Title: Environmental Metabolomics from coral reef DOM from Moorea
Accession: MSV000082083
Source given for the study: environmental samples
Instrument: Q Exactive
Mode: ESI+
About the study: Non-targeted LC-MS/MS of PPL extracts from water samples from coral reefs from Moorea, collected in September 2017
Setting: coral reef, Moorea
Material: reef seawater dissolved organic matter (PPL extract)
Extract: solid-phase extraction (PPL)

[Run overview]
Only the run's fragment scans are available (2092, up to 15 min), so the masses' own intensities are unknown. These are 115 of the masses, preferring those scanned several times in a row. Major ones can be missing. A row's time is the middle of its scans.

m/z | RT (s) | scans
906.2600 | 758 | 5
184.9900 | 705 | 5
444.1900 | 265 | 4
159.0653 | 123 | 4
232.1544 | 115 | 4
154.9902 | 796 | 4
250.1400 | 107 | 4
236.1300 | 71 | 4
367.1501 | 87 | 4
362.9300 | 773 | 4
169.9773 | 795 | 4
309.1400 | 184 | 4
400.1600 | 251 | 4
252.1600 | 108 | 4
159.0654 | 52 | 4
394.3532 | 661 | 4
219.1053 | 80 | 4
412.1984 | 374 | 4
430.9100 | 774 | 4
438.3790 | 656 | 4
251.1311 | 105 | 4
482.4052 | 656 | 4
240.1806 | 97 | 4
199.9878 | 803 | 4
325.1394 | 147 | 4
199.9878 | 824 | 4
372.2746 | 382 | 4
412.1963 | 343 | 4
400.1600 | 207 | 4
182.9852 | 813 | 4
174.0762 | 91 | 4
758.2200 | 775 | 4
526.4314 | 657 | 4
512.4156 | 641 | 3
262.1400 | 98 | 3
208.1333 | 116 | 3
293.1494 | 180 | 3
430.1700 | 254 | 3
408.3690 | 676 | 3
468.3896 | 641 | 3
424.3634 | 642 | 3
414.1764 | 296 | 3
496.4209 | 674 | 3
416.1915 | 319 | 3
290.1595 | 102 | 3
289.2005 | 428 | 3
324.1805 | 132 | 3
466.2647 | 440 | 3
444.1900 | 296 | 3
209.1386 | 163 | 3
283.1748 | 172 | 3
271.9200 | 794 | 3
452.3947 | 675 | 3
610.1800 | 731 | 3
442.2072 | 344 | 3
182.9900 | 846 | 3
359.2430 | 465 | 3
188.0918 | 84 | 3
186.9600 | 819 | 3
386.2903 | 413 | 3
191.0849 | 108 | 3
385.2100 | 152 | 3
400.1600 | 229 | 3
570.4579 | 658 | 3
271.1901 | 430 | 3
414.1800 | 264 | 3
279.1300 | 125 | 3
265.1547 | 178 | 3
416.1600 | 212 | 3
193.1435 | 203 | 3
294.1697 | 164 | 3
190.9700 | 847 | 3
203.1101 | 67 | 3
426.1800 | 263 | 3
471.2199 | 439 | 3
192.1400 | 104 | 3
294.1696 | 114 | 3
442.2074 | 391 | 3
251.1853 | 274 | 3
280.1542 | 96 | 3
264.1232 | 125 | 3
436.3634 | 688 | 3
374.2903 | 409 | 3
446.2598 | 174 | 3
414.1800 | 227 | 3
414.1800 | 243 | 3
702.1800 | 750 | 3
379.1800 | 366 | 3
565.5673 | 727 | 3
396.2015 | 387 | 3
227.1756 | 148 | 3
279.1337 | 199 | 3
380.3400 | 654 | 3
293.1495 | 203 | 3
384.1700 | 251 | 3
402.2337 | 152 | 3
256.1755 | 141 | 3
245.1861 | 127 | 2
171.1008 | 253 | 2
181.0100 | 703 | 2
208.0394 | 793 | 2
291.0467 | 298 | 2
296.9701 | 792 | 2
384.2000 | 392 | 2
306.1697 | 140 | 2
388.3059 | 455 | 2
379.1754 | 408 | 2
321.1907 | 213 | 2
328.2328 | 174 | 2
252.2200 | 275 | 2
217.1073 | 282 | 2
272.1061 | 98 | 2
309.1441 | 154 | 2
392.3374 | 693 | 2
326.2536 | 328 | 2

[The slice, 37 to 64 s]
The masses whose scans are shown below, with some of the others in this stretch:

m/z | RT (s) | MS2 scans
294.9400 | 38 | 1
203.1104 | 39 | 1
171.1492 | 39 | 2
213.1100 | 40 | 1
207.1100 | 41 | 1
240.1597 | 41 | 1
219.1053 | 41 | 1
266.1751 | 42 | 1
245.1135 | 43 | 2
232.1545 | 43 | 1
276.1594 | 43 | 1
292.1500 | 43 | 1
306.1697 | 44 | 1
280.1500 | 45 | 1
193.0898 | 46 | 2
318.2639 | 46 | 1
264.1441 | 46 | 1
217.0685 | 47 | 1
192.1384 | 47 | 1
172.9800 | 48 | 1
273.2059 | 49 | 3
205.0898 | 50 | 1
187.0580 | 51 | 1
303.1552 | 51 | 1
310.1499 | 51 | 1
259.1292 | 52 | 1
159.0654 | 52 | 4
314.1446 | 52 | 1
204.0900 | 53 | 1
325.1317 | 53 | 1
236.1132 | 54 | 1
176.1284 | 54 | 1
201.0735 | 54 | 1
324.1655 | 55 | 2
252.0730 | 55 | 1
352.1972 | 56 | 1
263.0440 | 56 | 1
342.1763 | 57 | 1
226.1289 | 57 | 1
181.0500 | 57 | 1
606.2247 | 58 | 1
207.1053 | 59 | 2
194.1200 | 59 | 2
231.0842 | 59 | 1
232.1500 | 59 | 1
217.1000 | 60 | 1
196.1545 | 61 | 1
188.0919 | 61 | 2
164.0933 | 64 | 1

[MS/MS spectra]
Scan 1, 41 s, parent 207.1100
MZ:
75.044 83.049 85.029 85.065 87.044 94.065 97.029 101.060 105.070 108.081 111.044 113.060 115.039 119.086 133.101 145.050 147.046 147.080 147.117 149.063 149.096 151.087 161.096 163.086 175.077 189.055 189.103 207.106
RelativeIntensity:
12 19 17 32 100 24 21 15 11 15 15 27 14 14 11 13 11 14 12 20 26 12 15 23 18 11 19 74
Low-mass fragments fit 163.086 C9H11N2O+, 151.087 C8H11N2O+, 113.060 C6H9O2+, 111.044 C6H7O2+, 108.081 C7H10N+, 101.060 C5H9O2+, 97.029 C5H5O2+, 94.065 C6H8N+, 87.044 C4H7O2+, 85.065 C5H9O+, 85.029 C4H5O2+, 83.049 C5H7O+, 75.044 C3H7O2+.

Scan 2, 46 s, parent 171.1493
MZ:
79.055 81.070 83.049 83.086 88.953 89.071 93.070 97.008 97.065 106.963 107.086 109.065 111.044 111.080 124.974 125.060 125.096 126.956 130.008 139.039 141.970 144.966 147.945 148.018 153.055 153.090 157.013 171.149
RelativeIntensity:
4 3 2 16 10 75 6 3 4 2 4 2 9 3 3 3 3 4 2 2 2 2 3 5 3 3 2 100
C9H19N2O+; most likely C9H18N2O as [M+H]+. No structure assigned. (p = 0.96).
Assigned peaks:
- 79.055 = C6H7+
- 83.086 = C6H11+
- 89.071 = C3H9N2O+
- 93.070 = C7H9+
- 97.065 = C6H9O+
- 107.086 = C8H11+
- 111.080 = C7H11O+
- 125.096 = C8H13O+
- 171.149 = precursor

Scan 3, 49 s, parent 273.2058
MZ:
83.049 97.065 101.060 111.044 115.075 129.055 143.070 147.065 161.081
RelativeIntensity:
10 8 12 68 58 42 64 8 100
C15H29O4+; most likely C15H28O4 as [M+H]+. No structure assigned. (p = 0.99). Class: Fatty Acyls.
Assigned peaks:
- 83.049 = C5H7O+
- 97.065 = C6H9O+
- 101.060 = C5H9O2+
- 111.044 = C6H7O2+
- 115.075 = C6H11O2+
- 129.055 = C6H9O3+
- 143.070 = C7H11O3+
- 147.065 = C6H11O4+
- 161.081 = C7H13O4+

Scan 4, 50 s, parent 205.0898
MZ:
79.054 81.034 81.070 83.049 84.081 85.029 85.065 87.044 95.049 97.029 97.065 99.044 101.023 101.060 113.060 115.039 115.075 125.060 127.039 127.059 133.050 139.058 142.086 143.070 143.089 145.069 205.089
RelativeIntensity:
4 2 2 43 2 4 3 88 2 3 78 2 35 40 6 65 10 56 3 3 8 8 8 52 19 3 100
Best ion formula, uncertain: C9H17O3S+. A better scan would help confirm this. (p = 0.66).
Assigned peaks:
- 79.054 = C6H7+
- 83.049 = C5H7O+
- 85.029 = C4H5O2+
- 87.044 = C4H7O2+
- 97.065 = C6H9O+
- 101.023 = C4H5O3+
- 101.060 = C5H9O2+
- 113.060 = C6H9O2+
- 115.039 = C5H7O3+
- 115.075 = C6H11O2+
- 125.060 = C7H9O2+
- 139.058 = C8H11S+
- 143.070 = C7H11O3+
- 143.089 = C8H15S+
- 205.089 = precursor

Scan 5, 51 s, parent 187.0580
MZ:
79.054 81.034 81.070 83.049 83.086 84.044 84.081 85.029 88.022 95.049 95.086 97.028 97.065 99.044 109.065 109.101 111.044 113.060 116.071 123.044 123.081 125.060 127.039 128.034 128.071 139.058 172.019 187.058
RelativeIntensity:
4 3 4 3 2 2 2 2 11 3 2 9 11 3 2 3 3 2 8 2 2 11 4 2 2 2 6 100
Low-mass fragments fit 128.034 C5H6NO3+, 123.044 C7H7O2+, 113.060 C6H9O2+, 84.044 C4H6NO+.

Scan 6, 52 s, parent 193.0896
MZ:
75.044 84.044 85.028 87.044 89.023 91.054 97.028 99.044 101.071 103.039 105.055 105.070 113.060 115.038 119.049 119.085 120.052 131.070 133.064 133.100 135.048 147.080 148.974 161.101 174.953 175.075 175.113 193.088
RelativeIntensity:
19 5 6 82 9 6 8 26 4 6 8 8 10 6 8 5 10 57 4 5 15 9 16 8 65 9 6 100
Best ion formula, uncertain: C8H17O3S+. A better scan would help confirm this. (p = 0.88).
Chance of each structure for C8H17O3S [M]+:
- COC(=O)C(O)CCC[S+](C)C (in silico): 10%
- not listed: 90%
Assigned peaks:
- 75.044 = C3H7O2+
- 85.028 = C4H5O2+
- 87.044 = C4H7O2+
- 89.023 = C3H5O3+
- 91.054 = C7H7+
- 97.028 = C5H5O2+
- 99.044 = C5H7O2+
- 103.039 = C4H7O3+
- 105.055 = C4H9O3+
- 105.070 = C8H9+
- 113.060 = C6H9O2+
- 115.038 = C5H7O3+
- 131.070 = C6H11O3+
- 135.048 = C5H11O2S+
- 193.088 = precursor

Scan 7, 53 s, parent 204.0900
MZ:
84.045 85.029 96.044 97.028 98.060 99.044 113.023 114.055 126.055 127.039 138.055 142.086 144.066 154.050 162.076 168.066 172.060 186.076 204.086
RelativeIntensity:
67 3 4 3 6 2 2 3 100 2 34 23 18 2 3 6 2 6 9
Low-mass fragments fit 138.055 C7H8NO2+, 98.060 C5H8NO+, 84.045 C4H6NO+.

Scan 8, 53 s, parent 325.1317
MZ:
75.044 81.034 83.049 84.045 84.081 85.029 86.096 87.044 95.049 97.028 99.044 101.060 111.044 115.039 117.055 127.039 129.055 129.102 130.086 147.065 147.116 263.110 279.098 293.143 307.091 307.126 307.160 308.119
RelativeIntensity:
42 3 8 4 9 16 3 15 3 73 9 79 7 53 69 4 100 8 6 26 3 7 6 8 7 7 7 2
Low-mass fragments fit 147.065 C6H11O4+, 130.086 C6H12NO2+, 129.102 C6H13N2O+, 129.055 C6H9O3+, 117.055 C5H9O3+, 115.039 C5H7O3+, 111.044 C6H7O2+, 101.060 C5H9O2+, 99.044 C5H7O2+, 97.028 C5H5O2+, 87.044 C4H7O2+, 85.029 C4H5O2+, 84.081 C5H10N+, 83.049 C5H7O+, 75.044 C3H7O2+. Tentative formulas, best first: C13H25O7S+, score 0.36; C15H22N2O4P+, score 0.08.

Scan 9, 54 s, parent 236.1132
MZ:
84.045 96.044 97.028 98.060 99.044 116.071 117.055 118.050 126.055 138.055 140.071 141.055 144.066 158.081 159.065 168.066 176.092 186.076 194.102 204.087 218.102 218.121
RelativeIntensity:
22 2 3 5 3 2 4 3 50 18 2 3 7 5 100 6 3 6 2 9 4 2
C9H18NO6+; most likely C9H17NO6 as [M+H]+. No structure assigned. (p = 0.90).
Assigned peaks:
- 84.045 = C4H6NO+
- 98.060 = C5H8NO+
- 117.055 = C5H9O3+
- 126.055 = C6H8NO2+
- 138.055 = C7H8NO2+
- 144.066 = C6H10NO3+
- 158.081 = C7H12NO3+
- 159.065 = C7H11O4+
- 168.066 = C8H10NO3+
- 186.076 = C8H12NO4+
- 204.087 = C8H14NO5+

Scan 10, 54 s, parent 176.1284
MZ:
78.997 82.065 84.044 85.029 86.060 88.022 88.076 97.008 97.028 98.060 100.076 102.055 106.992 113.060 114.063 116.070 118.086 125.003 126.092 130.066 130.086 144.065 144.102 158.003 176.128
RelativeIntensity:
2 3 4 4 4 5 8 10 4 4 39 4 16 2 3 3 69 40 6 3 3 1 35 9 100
C8H18NO3+; most likely C8H17NO3 as [M+H]+. No structure assigned. (p = 0.75).
Assigned peaks:
- 82.065 = C5H8N+
- 84.044 = C4H6NO+
- 85.029 = C4H5O2+
- 86.060 = C4H8NO+
- 88.076 = C4H10NO+
- 98.060 = C5H8NO+
- 100.076 = C5H10NO+
- 102.055 = C4H8NO2+
- 116.070 = C5H10NO2+
- 118.086 = C5H12NO2+
- 126.092 = C7H12NO+
- 130.086 = C6H12NO2+
- 144.102 = C7H14NO2+
- 176.128 = precursor

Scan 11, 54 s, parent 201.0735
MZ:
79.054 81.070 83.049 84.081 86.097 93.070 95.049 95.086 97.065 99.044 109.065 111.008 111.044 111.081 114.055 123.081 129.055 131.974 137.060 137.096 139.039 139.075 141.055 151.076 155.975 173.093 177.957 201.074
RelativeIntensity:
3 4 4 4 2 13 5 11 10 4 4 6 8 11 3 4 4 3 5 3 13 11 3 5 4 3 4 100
Low-mass fragments fit 129.055 C6H9O3+.

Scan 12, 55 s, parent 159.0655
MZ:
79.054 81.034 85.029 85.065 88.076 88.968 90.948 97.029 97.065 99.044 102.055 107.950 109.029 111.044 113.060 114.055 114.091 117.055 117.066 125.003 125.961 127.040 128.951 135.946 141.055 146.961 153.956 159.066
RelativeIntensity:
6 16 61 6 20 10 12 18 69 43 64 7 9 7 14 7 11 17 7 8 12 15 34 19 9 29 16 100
The ion is C7H11O4+. Possibly formed in the source. (p = 0.97).
Assigned peaks:
- 79.054 = C6H7+
- 81.034 = C5H5O+
- 85.029 = C4H5O2+
- 85.065 = C5H9O+
- 97.029 = C5H5O2+
- 97.065 = C6H9O+
- 99.044 = C5H7O2+
- 109.029 = C6H5O2+
- 111.044 = C6H7O2+
- 113.060 = C6H9O2+
- 117.055 = C5H9O3+
- 127.040 = C6H7O3+
- 141.055 = C7H9O3+
- 159.066 = precursor

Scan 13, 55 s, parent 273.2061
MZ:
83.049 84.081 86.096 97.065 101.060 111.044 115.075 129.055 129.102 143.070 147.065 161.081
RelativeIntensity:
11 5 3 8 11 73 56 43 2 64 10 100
C15H29O4+; most likely C15H28O4 as [M+H]+. No structure assigned. (p = 0.99).
Assigned peaks:
- 83.049 = C5H7O+
- 97.065 = C6H9O+
- 101.060 = C5H9O2+
- 111.044 = C6H7O2+
- 115.075 = C6H11O2+
- 129.055 = C6H9O3+
- 143.070 = C7H11O3+
- 147.065 = C6H11O4+
- 161.081 = C7H13O4+

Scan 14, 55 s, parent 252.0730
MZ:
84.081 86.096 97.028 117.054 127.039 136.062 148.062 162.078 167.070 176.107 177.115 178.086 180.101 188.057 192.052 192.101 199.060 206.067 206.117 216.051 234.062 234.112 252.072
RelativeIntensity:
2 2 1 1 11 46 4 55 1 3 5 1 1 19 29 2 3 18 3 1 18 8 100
Likely 2-(9H-purin-6-ylamino)butanedioic acid, O=C(O)CC(Nc1ncnc2[nH]cnc12)C(=O)O (C9H9N5O4, [M+H]+). (p = 0.72). Class: Carboxylic acids and derivatives.
Chance of each structure for C9H9N5O4 [M+H]+:
- 2-(9H-purin-6-ylamino)butanedioic acid, O=C(O)CC(Nc1ncnc2[nH]cnc12)C(=O)O: 72%
- not listed: 28%
Assigned peaks:
- 127.039 = C6H7O3+
- 136.062 = C5H6N5+ protonated adenine
- 148.062 = C6H6N5+
- 162.078 = C7H8N5+
- 188.057 = C8H6N5O+
- 192.052 = C7H6N5O2+ (piece *C(Nc1ncnc2[nH]cnc12)C(=O)O)
- 206.067 = C8H8N5O2+
- 234.062 = C9H8N5O3+
- 252.072 = precursor

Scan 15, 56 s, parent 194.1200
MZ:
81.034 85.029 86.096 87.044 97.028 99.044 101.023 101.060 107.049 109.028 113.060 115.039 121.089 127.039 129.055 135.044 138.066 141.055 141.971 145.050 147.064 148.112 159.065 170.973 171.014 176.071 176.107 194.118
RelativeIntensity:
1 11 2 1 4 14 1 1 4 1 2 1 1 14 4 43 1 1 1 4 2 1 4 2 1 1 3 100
The ion is C11H16NO2+. (p = 0.91).
Assigned peaks:
- 85.029 = C4H5O2+
- 97.028 = C5H5O2+
- 99.044 = C5H7O2+
- 107.049 = C7H7O+
- 113.060 = C6H9O2+
- 135.044 = C8H7O2+
- 176.107 = C11H14NO+
- 194.118 = precursor

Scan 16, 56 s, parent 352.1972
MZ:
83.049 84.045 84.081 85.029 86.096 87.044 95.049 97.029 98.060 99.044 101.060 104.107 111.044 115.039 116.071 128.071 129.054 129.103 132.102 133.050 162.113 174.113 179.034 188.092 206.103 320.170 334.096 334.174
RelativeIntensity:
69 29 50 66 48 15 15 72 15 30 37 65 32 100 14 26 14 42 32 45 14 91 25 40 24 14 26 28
Neutral losses: CH4O to 320.170. Low-mass fragments fit 174.113 C8H16NO3+, 162.113 C7H16NO3+, 133.050 C5H9O4+, 132.102 C6H14NO2+, 129.103 C6H13N2O+, 129.054 C6H9O3+, 128.071 C6H10NO2+, 116.071 C5H10NO2+, 115.039 C5H7O3+, 111.044 C6H7O2+, 104.107 C5H14NO+, 101.060 C5H9O2+, 99.044 C5H7O2+, 98.060 C5H8NO+, 97.029 C5H5O2+, 95.049 C6H7O+, 87.044 C4H7O2+, 86.096 C5H12N+, 85.029 C4H5O2+, 84.081 C5H10N+, 84.045 C4H6NO+, 83.049 C5H7O+. Tentative formulas, best first: C15H30NO8+, score 0.39.

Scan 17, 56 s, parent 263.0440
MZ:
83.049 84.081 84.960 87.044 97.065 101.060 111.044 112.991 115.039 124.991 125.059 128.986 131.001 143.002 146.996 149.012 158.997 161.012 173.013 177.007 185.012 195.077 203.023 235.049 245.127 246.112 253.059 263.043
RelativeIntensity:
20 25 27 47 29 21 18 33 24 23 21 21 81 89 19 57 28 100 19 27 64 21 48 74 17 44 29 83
Likely metal adduct ion. (p = 0.86)

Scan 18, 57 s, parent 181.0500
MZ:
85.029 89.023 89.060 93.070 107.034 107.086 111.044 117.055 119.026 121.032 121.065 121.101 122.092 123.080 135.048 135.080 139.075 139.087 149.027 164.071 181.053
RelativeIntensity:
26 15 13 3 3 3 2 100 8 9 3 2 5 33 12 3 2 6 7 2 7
Low-mass fragments fit 117.055 C5H9O3+, 89.023 C3H5O3+, 85.029 C4H5O2+.

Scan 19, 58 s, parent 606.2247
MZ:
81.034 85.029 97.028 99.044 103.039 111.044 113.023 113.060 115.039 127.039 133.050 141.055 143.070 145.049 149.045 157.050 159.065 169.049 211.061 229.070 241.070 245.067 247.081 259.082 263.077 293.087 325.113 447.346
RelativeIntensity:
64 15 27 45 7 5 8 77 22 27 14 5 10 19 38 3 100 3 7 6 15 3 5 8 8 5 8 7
C22H40NO18+; most likely C22H36O18 as [M+NH4]+. No structure assigned. (p = 0.87).
Assigned peaks:
- 81.034 = C5H5O+
- 85.029 = C4H5O2+
- 97.028 = C5H5O2+
- 99.044 = C5H7O2+
- 103.039 = C4H7O3+
- 111.044 = C6H7O2+
- 113.023 = C5H5O3+
- 113.060 = C6H9O2+
- 115.039 = C5H7O3+
- 127.039 = C6H7O3+
- 133.050 = C5H9O4+
- 141.055 = C7H9O3+
- 143.070 = C7H11O3+
- 145.049 = C6H9O4+
- 149.045 = C5H9O5+
- 159.065 = C7H11O4+
- 211.061 = C10H11O5+
- 229.070 = C10H13O6+
- 241.070 = C11H13O6+
- 247.081 = C10H15O7+
- 259.082 = C11H15O7+
- 263.077 = C10H15O8+
- 293.087 = C11H17O9+
- 325.113 = C12H21O10+

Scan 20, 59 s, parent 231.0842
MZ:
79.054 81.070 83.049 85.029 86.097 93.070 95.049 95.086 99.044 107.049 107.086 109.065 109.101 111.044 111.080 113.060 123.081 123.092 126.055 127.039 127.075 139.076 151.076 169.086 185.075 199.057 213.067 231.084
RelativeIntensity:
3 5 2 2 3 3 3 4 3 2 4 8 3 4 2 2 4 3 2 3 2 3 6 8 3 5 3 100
Neutral losses: CH4O to 199.057. Low-mass fragments fit 126.055 C6H8NO2+, 123.092 C7H11N2+, 107.086 C8H11+, 107.049 C7H7O+, 95.049 C6H7O+, 93.070 C7H9+, 81.070 C6H9+, 79.054 C6H7+.

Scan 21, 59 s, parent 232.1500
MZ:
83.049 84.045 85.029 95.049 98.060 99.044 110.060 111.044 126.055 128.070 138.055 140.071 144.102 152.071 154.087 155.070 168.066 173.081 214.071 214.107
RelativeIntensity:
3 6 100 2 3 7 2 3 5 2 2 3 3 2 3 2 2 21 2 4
No confident match or formula.

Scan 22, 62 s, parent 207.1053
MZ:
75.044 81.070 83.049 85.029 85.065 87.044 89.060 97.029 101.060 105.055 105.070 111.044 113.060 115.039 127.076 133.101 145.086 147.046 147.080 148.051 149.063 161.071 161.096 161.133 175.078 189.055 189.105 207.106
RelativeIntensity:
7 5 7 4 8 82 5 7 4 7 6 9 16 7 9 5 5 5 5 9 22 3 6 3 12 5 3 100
Best ion formula, uncertain: C9H19O3S+. This ion alone may not settle the call. (p = 0.55).
Assigned peaks:
- 75.044 = C3H7O2+
- 81.070 = C6H9+
- 83.049 = C5H7O+
- 85.029 = C4H5O2+
- 85.065 = C5H9O+
- 87.044 = C4H7O2+
- 89.060 = C4H9O2+
- 97.029 = C5H5O2+
- 101.060 = C5H9O2+
- 105.055 = C4H9O3+
- 105.070 = C8H9+
- 111.044 = C6H7O2+
- 113.060 = C6H9O2+
- 115.039 = C5H7O3+
- 127.076 = C7H11O2+
- 145.086 = C7H13O3+
- 149.063 = C6H13O2S+
- 175.078 = C8H15O2S+
- 207.106 = precursor

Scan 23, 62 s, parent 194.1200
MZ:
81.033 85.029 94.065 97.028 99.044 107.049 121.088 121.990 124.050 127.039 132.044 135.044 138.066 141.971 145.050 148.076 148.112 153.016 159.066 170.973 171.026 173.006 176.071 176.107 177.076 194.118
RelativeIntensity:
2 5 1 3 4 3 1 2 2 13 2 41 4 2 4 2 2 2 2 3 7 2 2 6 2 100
Unknown.

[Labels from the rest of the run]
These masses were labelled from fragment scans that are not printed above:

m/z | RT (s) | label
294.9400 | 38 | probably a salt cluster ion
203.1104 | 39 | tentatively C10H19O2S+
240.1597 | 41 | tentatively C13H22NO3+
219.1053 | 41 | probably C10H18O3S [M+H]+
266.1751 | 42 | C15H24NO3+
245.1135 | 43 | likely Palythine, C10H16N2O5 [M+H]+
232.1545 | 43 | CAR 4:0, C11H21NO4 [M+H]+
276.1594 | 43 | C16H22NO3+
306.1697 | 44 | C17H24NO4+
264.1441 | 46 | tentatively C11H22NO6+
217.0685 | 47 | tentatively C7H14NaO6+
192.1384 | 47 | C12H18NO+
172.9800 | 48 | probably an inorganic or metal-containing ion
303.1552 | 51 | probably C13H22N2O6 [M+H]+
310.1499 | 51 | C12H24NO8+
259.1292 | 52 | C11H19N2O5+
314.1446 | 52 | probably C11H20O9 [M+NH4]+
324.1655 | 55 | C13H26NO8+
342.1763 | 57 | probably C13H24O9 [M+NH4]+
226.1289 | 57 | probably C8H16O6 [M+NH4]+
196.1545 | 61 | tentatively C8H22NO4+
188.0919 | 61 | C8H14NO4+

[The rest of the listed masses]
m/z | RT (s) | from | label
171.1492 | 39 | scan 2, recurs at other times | probably C9H18N2O [M+H]+ (perhaps background, or a peak's tail)
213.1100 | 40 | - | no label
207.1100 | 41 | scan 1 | no label
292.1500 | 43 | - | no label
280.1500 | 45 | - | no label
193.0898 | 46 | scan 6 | tentatively C8H17O3S+
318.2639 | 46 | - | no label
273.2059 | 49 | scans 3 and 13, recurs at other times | probably C15H28O4 [M+H]+ (perhaps background, or a peak's tail)
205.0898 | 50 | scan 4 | tentatively C9H17O3S+
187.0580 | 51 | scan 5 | no label
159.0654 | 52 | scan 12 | C7H11O4+
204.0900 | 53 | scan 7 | no label
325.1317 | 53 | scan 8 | no label
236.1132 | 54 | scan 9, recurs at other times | probably C9H17NO6 [M+H]+ (perhaps background, or a peak's tail)
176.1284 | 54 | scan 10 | probably C8H17NO3 [M+H]+
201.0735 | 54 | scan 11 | no label
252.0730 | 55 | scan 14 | likely 2-(9H-purin-6-ylamino)butanedioic acid, C9H9N5O4 [M+H]+
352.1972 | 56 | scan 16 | no label
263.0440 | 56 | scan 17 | probably a metal adduct ion
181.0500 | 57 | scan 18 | no label
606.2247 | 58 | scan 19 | probably C22H36O18 [M+NH4]+
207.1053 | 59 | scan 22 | tentatively C9H19O3S+
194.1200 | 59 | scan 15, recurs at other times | C11H16NO2+ (perhaps background, or a peak's tail)
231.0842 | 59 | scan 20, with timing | probably [M+Na]+ of the molecule that gives 226.1289 (C8H16O6)
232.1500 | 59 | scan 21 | no label
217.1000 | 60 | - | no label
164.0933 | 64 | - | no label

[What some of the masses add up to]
- At 57 s, 2 masses probably come from one molecule, C8H16O6: 226.1289 [M+NH4]+ and 231.0842 [M+Na]+.